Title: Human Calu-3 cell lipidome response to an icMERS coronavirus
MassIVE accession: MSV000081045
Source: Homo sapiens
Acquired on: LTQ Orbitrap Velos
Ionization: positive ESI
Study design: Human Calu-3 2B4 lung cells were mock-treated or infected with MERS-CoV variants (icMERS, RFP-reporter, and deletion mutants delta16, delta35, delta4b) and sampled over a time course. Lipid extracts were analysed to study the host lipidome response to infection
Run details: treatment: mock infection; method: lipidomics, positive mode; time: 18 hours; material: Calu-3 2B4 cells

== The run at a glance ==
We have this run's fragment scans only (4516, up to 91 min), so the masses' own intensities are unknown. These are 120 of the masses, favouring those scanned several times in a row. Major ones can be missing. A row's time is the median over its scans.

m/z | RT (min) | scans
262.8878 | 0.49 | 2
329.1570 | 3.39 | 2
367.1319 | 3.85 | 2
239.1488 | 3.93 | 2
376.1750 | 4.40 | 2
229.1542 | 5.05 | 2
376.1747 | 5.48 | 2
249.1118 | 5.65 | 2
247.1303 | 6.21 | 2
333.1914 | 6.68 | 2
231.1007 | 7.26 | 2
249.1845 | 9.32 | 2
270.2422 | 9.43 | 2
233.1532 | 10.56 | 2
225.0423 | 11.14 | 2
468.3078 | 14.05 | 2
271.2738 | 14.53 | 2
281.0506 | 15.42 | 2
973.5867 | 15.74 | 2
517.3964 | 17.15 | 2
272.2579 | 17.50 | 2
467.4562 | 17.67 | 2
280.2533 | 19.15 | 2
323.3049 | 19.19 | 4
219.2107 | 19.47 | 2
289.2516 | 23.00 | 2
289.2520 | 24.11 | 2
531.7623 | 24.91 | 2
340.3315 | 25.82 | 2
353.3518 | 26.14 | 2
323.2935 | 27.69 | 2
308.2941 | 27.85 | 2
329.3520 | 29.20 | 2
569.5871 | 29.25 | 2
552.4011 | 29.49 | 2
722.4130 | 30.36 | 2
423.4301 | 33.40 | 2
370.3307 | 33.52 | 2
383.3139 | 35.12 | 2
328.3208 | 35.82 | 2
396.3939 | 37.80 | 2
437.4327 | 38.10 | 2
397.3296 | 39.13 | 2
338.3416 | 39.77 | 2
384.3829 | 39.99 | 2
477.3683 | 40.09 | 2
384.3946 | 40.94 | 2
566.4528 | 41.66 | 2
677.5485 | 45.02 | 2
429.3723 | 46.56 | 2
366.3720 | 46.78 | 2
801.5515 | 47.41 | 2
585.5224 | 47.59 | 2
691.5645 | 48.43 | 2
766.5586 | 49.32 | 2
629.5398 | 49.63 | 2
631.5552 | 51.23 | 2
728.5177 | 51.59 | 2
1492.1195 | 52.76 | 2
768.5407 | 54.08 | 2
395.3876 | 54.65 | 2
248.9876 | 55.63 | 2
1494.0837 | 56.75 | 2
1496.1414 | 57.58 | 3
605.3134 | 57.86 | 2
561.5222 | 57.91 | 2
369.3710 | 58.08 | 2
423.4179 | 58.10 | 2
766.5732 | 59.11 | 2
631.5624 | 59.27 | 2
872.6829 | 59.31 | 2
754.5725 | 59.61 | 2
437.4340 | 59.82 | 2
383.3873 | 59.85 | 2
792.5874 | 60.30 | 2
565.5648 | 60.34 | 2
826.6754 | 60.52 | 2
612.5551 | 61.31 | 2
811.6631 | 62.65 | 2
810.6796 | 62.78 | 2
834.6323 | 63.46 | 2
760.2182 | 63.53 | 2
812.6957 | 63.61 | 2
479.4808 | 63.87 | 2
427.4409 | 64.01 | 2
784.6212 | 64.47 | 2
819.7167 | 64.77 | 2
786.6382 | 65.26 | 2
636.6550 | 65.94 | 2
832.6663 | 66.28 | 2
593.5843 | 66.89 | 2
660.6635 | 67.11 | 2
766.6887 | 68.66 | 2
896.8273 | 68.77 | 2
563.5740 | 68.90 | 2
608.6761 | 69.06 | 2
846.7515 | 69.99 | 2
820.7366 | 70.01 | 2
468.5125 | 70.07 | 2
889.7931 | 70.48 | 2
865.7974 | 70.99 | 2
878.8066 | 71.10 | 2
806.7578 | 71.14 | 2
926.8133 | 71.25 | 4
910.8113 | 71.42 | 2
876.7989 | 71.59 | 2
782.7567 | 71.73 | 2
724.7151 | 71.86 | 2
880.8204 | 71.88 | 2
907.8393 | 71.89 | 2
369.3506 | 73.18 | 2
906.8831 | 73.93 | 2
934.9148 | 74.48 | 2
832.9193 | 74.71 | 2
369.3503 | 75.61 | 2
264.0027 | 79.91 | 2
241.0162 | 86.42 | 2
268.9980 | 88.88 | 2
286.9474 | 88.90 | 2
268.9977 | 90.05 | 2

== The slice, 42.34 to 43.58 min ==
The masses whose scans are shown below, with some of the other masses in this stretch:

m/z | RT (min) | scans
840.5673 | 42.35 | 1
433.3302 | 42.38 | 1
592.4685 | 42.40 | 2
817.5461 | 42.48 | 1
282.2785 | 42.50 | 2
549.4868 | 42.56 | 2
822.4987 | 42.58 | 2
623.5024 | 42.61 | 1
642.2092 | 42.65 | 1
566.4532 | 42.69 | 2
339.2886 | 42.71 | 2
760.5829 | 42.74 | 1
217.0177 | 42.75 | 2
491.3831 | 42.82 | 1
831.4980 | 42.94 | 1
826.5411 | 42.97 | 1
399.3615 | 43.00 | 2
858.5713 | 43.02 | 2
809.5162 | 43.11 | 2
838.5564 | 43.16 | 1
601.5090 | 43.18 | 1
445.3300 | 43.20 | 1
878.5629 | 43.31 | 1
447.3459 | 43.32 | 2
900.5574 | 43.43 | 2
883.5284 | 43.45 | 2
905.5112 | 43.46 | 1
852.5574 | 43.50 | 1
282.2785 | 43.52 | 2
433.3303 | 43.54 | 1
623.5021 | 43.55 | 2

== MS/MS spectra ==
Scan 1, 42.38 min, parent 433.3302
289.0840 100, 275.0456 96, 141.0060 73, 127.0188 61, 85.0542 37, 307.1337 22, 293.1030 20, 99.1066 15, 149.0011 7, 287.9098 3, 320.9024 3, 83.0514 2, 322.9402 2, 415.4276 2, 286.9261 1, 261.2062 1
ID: Ion formula probably C27H45O4+. The call may need more than this one scan. Some main peaks are unassigned, so the spectrum may be mixed.

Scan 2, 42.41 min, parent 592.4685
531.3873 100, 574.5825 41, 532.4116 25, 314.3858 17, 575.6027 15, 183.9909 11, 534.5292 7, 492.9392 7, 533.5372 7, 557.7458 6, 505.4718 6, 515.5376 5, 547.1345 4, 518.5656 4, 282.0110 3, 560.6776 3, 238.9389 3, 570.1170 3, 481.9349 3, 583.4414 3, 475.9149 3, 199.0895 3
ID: Composition C32H67NO6P+; not identified further. A better scan would help confirm this.

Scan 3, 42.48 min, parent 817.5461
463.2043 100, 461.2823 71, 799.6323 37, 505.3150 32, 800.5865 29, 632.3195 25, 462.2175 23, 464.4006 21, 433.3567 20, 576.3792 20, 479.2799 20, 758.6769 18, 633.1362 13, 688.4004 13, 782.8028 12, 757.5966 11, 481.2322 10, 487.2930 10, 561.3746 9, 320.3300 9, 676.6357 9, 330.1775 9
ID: Ion formula probably C48H73N4O7+. This ion alone may not settle the call.

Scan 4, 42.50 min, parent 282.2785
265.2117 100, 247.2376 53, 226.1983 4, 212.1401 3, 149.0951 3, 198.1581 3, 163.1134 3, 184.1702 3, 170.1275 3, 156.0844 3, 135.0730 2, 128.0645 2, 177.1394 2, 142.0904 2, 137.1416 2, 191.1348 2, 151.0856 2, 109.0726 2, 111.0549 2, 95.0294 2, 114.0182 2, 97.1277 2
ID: Ion formula probably C18H36NO+. Some main peaks are unassigned, so the spectrum may be mixed.

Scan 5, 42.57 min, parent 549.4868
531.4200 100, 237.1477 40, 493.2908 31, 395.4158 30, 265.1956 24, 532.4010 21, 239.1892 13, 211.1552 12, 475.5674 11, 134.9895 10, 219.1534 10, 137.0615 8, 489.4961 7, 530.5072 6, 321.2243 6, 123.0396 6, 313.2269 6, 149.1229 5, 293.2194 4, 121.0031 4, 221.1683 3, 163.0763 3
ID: Composition C35H65O4+; not identified further. A better scan would help confirm this.

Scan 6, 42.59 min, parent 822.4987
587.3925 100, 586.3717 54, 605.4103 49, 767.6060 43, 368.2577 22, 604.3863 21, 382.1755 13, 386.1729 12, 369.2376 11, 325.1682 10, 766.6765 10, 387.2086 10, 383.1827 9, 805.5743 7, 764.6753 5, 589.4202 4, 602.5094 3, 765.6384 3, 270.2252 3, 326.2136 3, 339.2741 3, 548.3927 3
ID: Ion formula probably C44H72NO13+. A better scan would help confirm this. Confidence 0.73.
Assigned peaks:
  604.3863 C34H54NO8+
  587.3925 C35H55O7+
  586.3717 C34H52NO7+
  387.2086 C30H27+
  386.1729 C25H24NO3+
  382.1755 C23H26O5+•
  368.2577 C24H34NO2+
  325.1682 C20H23NO3+•

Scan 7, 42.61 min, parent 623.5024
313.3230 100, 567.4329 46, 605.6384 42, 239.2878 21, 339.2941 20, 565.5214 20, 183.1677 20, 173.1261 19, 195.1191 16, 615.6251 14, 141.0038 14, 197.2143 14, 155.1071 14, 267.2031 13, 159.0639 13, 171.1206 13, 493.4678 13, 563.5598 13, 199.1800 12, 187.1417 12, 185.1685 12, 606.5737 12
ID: Composition C41H67O4+; not identified further. A better scan would help confirm this.

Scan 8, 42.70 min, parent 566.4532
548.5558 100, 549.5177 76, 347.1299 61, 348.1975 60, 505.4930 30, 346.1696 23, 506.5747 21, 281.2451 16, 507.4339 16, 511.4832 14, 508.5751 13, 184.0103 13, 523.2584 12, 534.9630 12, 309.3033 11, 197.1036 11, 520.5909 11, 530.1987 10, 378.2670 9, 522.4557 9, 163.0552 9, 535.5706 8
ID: Composition C30H65NO6P+; not identified further. A better scan would help confirm this. Some main peaks are unassigned, so the spectrum may be mixed.

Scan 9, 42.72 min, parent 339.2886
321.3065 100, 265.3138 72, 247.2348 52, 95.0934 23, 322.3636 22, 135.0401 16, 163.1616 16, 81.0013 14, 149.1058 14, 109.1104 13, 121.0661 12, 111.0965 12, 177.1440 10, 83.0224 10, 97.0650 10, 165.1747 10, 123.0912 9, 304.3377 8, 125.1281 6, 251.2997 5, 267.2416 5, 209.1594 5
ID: Composition C21H39O3+; not identified further. A better scan would help confirm this.

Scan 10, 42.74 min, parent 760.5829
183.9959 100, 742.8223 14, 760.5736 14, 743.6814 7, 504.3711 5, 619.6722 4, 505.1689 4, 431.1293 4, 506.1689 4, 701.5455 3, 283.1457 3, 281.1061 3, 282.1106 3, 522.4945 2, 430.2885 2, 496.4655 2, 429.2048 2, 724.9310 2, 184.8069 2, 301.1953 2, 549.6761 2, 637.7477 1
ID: Ion formula probably C42H83NO8P+. A better scan would help confirm this.

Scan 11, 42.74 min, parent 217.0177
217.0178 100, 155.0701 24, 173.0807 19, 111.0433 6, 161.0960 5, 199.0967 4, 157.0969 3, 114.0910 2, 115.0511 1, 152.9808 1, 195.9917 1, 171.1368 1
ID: No confident match or formula.

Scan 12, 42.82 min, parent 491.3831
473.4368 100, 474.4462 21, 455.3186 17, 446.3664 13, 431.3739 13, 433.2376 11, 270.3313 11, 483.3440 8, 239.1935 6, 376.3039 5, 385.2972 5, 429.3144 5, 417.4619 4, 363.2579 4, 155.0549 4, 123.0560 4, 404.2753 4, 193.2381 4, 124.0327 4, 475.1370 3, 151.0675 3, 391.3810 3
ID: Composition C29H51N2O4+; not identified further. A better scan would help confirm this.

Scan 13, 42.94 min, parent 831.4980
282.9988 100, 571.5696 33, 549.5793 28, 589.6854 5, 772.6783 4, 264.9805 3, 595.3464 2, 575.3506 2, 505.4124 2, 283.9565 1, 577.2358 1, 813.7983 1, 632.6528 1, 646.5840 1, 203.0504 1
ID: Probably PI 32:1, C41H77O13P, as [M+Na]+. A better scan would help confirm this. Confidence 0.87.

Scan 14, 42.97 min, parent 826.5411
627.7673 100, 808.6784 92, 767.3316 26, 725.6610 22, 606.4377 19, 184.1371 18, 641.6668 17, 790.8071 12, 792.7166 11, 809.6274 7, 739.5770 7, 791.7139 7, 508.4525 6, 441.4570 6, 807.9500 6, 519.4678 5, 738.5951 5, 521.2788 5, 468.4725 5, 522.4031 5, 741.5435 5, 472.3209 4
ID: Comes out with scan 13, and together they fit one molecule, C41H77O13P, as [M+Na]+ there and [M+NH4]+ here. The ion is then C41H81NO13P+.

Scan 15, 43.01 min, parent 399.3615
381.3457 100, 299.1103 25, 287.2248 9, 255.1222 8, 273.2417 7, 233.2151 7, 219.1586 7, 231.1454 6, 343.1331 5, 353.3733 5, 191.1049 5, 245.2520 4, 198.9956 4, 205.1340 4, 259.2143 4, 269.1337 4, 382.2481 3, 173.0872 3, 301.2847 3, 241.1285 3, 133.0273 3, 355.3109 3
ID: Ion formula probably C28H47O+.

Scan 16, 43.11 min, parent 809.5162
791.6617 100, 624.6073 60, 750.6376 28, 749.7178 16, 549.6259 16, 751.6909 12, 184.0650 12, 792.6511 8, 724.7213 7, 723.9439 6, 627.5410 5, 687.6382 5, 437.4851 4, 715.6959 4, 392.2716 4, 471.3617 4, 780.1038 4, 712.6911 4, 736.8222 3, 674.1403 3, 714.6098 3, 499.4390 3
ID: Ion formula probably C41H78O13P+. This ion alone may not settle the call. Some main peaks are unassigned, so the spectrum may be mixed.

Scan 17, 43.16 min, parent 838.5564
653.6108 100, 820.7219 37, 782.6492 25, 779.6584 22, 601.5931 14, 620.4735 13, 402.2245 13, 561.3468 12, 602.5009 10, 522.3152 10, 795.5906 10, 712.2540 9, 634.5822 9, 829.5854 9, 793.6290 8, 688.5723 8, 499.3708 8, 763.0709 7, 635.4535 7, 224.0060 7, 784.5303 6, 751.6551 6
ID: A weak lead: PS 40:5, C46H80NO10P, [M+H]+. A better scan would help confirm this. Confidence 0.68.
Assigned peaks:
  653.6108 C44H79NO2+•
  602.5009 C34H68NO7+
  601.5931 C41H77O2+
  402.2245 C16H37NO8P+

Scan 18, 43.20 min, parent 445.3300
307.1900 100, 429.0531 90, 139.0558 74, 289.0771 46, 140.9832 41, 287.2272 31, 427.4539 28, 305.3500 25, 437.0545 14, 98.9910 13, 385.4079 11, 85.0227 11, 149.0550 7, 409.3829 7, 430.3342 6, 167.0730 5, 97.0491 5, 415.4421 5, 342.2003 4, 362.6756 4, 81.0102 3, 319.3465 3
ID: Ion formula probably C28H45O4+. Some main peaks are unassigned, so the spectrum may be mixed.

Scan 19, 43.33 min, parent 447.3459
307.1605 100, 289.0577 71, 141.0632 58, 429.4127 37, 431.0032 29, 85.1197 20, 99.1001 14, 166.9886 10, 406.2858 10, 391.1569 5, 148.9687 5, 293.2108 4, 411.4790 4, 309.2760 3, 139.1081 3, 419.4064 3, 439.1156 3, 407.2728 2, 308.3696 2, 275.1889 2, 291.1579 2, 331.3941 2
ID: Ion formula probably C28H47O4+. A better scan would help confirm this. Some main peaks are unassigned, so the spectrum may be mixed.

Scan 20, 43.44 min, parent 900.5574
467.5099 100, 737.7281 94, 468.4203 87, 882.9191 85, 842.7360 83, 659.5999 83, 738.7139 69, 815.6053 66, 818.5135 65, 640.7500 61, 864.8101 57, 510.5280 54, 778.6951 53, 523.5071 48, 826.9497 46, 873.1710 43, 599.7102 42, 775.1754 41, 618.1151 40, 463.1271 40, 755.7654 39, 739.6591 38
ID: Composition C47H83NO13P+; not identified further. This ion alone may not settle the call.

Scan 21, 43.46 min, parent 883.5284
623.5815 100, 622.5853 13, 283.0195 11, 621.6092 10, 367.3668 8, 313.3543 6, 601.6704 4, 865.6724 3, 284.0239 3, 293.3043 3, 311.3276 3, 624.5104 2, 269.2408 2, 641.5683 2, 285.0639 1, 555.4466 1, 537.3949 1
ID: Composition C47H80O13P+; not identified further. A better scan would help confirm this.

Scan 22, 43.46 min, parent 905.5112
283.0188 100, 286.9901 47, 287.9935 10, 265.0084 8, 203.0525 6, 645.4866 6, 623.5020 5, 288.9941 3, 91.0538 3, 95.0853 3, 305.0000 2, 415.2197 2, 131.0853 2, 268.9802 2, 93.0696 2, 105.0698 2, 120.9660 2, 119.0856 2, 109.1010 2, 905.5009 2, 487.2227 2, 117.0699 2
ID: [M+Na]+ of PI 38:6, C47H79O13P. Confidence 0.93.
Assigned peaks:
  283.0188 C6H13NaO9P+
  265.0084 C6H11NaO8P+
  203.0525 C6H12NaO6+

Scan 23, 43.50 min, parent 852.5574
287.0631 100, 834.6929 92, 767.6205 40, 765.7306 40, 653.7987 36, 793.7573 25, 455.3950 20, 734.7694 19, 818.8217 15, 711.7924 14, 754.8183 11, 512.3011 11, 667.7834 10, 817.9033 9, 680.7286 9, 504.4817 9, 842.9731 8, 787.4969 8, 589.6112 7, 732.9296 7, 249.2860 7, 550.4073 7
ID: Ion formula probably C43H83NO13P+. This ion alone may not settle the call. Some main peaks are unassigned, so the spectrum may be mixed.

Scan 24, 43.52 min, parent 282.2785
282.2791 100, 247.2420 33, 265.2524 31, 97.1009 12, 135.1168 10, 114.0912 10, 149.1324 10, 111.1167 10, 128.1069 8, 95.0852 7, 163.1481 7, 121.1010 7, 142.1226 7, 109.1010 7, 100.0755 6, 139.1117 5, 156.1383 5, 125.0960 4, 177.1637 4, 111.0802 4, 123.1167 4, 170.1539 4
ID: A weak lead: FA 18:1 amide, C18H35NO, [M+H]+. Confidence 0.61.
Assigned peaks:
  282.2791 C18H36NO+ precursor
  265.2524 C18H33O+
  247.2420 C18H31+
  170.1539 C10H20NO+
  156.1383 C9H18NO+
  149.1324 C11H17+
  142.1226 C8H16NO+
  139.1117 C9H15O+
  135.1168 C10H15+
  128.1069 C7H14NO+
  125.0960 C8H13O+
  123.1167 C9H15+
  121.1010 C9H13+
  114.0912 C6H12NO+
  111.1167 C8H15+
  111.0802 C7H11O+
  109.1010 C8H13+
  100.0755 C5H10NO+
  97.1009 C7H13+
  95.0852 C7H11+

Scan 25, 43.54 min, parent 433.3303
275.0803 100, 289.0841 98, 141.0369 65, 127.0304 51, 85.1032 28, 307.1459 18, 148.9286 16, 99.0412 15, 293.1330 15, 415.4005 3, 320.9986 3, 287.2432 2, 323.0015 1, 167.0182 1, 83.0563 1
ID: Ion formula probably C27H45O4+. A better scan would help confirm this. Some main peaks are unassigned, so the spectrum may be mixed.

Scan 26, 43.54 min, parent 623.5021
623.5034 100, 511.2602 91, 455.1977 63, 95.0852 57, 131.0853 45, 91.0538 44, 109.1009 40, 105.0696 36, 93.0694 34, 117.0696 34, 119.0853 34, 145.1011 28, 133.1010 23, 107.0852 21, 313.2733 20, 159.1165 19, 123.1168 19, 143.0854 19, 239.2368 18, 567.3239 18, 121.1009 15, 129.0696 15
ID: Composition C41H67O4+; not identified further. Confidence 0.92. Class: Glycerolipids. A better scan would help confirm this.
Assigned peaks:
  623.5034 C41H67O4+ precursor
  313.2733 C19H37O3+
  239.2368 C16H31O+
  159.1165 C12H15+
  145.1011 C11H13+
  143.0854 C11H11+
  133.1010 C10H13+
  131.0853 C10H11+
  129.0696 C10H9+
  123.1168 C9H15+
  121.1009 C9H13+
  119.0853 C9H11+
  117.0696 C9H9+
  109.1009 C8H13+
  107.0852 C8H11+
  105.0696 C8H9+
  95.0852 C7H11+
  93.0694 C7H9+
  91.0538 C7H7+

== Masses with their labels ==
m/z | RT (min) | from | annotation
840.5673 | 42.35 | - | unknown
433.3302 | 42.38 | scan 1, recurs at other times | tentatively C27H45O4+ (the spectrum may be mixed) (perhaps background, or a peak's tail)
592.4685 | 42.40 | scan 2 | probably C32H67NO6P+
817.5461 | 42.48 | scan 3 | tentatively C48H73N4O7+
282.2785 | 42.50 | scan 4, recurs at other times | tentatively C18H36NO+ (the spectrum may be mixed) (perhaps background, or a peak's tail)
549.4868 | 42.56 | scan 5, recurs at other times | probably C35H65O4+ (perhaps background, or a peak's tail)
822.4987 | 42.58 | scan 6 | tentatively C44H72NO13+
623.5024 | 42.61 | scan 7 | probably C41H67O4+
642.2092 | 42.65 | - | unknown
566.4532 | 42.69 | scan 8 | probably C30H65NO6P+ (the spectrum may be mixed)
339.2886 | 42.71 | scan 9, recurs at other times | probably C21H39O3+ (perhaps background, or a peak's tail)
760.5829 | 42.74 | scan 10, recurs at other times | tentatively C42H83NO8P+ (perhaps background, or a peak's tail)
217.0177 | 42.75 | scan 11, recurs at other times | unknown (perhaps background, or a peak's tail)
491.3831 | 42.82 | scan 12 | probably C29H51N2O4+
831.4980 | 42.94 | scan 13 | likely PI 32:1, C41H77O13P [M+Na]+
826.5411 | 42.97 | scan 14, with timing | probably [M+NH4]+ of the molecule that gives 831.4980 (likely PI 32:1)
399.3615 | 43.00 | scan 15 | tentatively C28H47O+
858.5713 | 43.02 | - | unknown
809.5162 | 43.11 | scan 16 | tentatively C41H78O13P+ (the spectrum may be mixed)
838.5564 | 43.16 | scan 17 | tentatively PS 40:5, C46H80NO10P [M+H]+
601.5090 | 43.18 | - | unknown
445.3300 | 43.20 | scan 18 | tentatively C28H45O4+ (the spectrum may be mixed)
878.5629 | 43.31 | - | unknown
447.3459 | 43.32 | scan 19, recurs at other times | tentatively C28H47O4+ (the spectrum may be mixed) (perhaps background, or a peak's tail)
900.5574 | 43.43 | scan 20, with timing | probably [M+NH4]+ of the molecule that gives 905.5112 (PI 38:6)
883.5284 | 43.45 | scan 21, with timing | probably [M+H]+ of the molecule that gives 905.5112 (PI 38:6)
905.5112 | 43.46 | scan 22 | PI 38:6, C47H79O13P [M+Na]+
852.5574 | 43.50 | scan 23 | tentatively C43H83NO13P+ (the spectrum may be mixed)
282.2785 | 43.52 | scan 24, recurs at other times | tentatively FA 18:1 amide, C18H35NO [M+H]+, usually a lab contaminant (perhaps background, or a peak's tail)
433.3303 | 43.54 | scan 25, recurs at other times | tentatively C27H45O4+ (the spectrum may be mixed) (perhaps background, or a peak's tail)
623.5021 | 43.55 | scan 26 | probably C41H67O4+

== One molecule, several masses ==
- At 42.94 min, 2 masses probably come from one molecule, likely PI 32:1 (C41H77O13P): 831.4980 [M+Na]+ and 826.5411 [M+NH4]+.
- At 43.46 min, 3 masses probably come from one molecule, PI 38:6 (C47H79O13P): 905.5112 [M+Na]+, 883.5284 [M+H]+ and 900.5574 [M+NH4]+.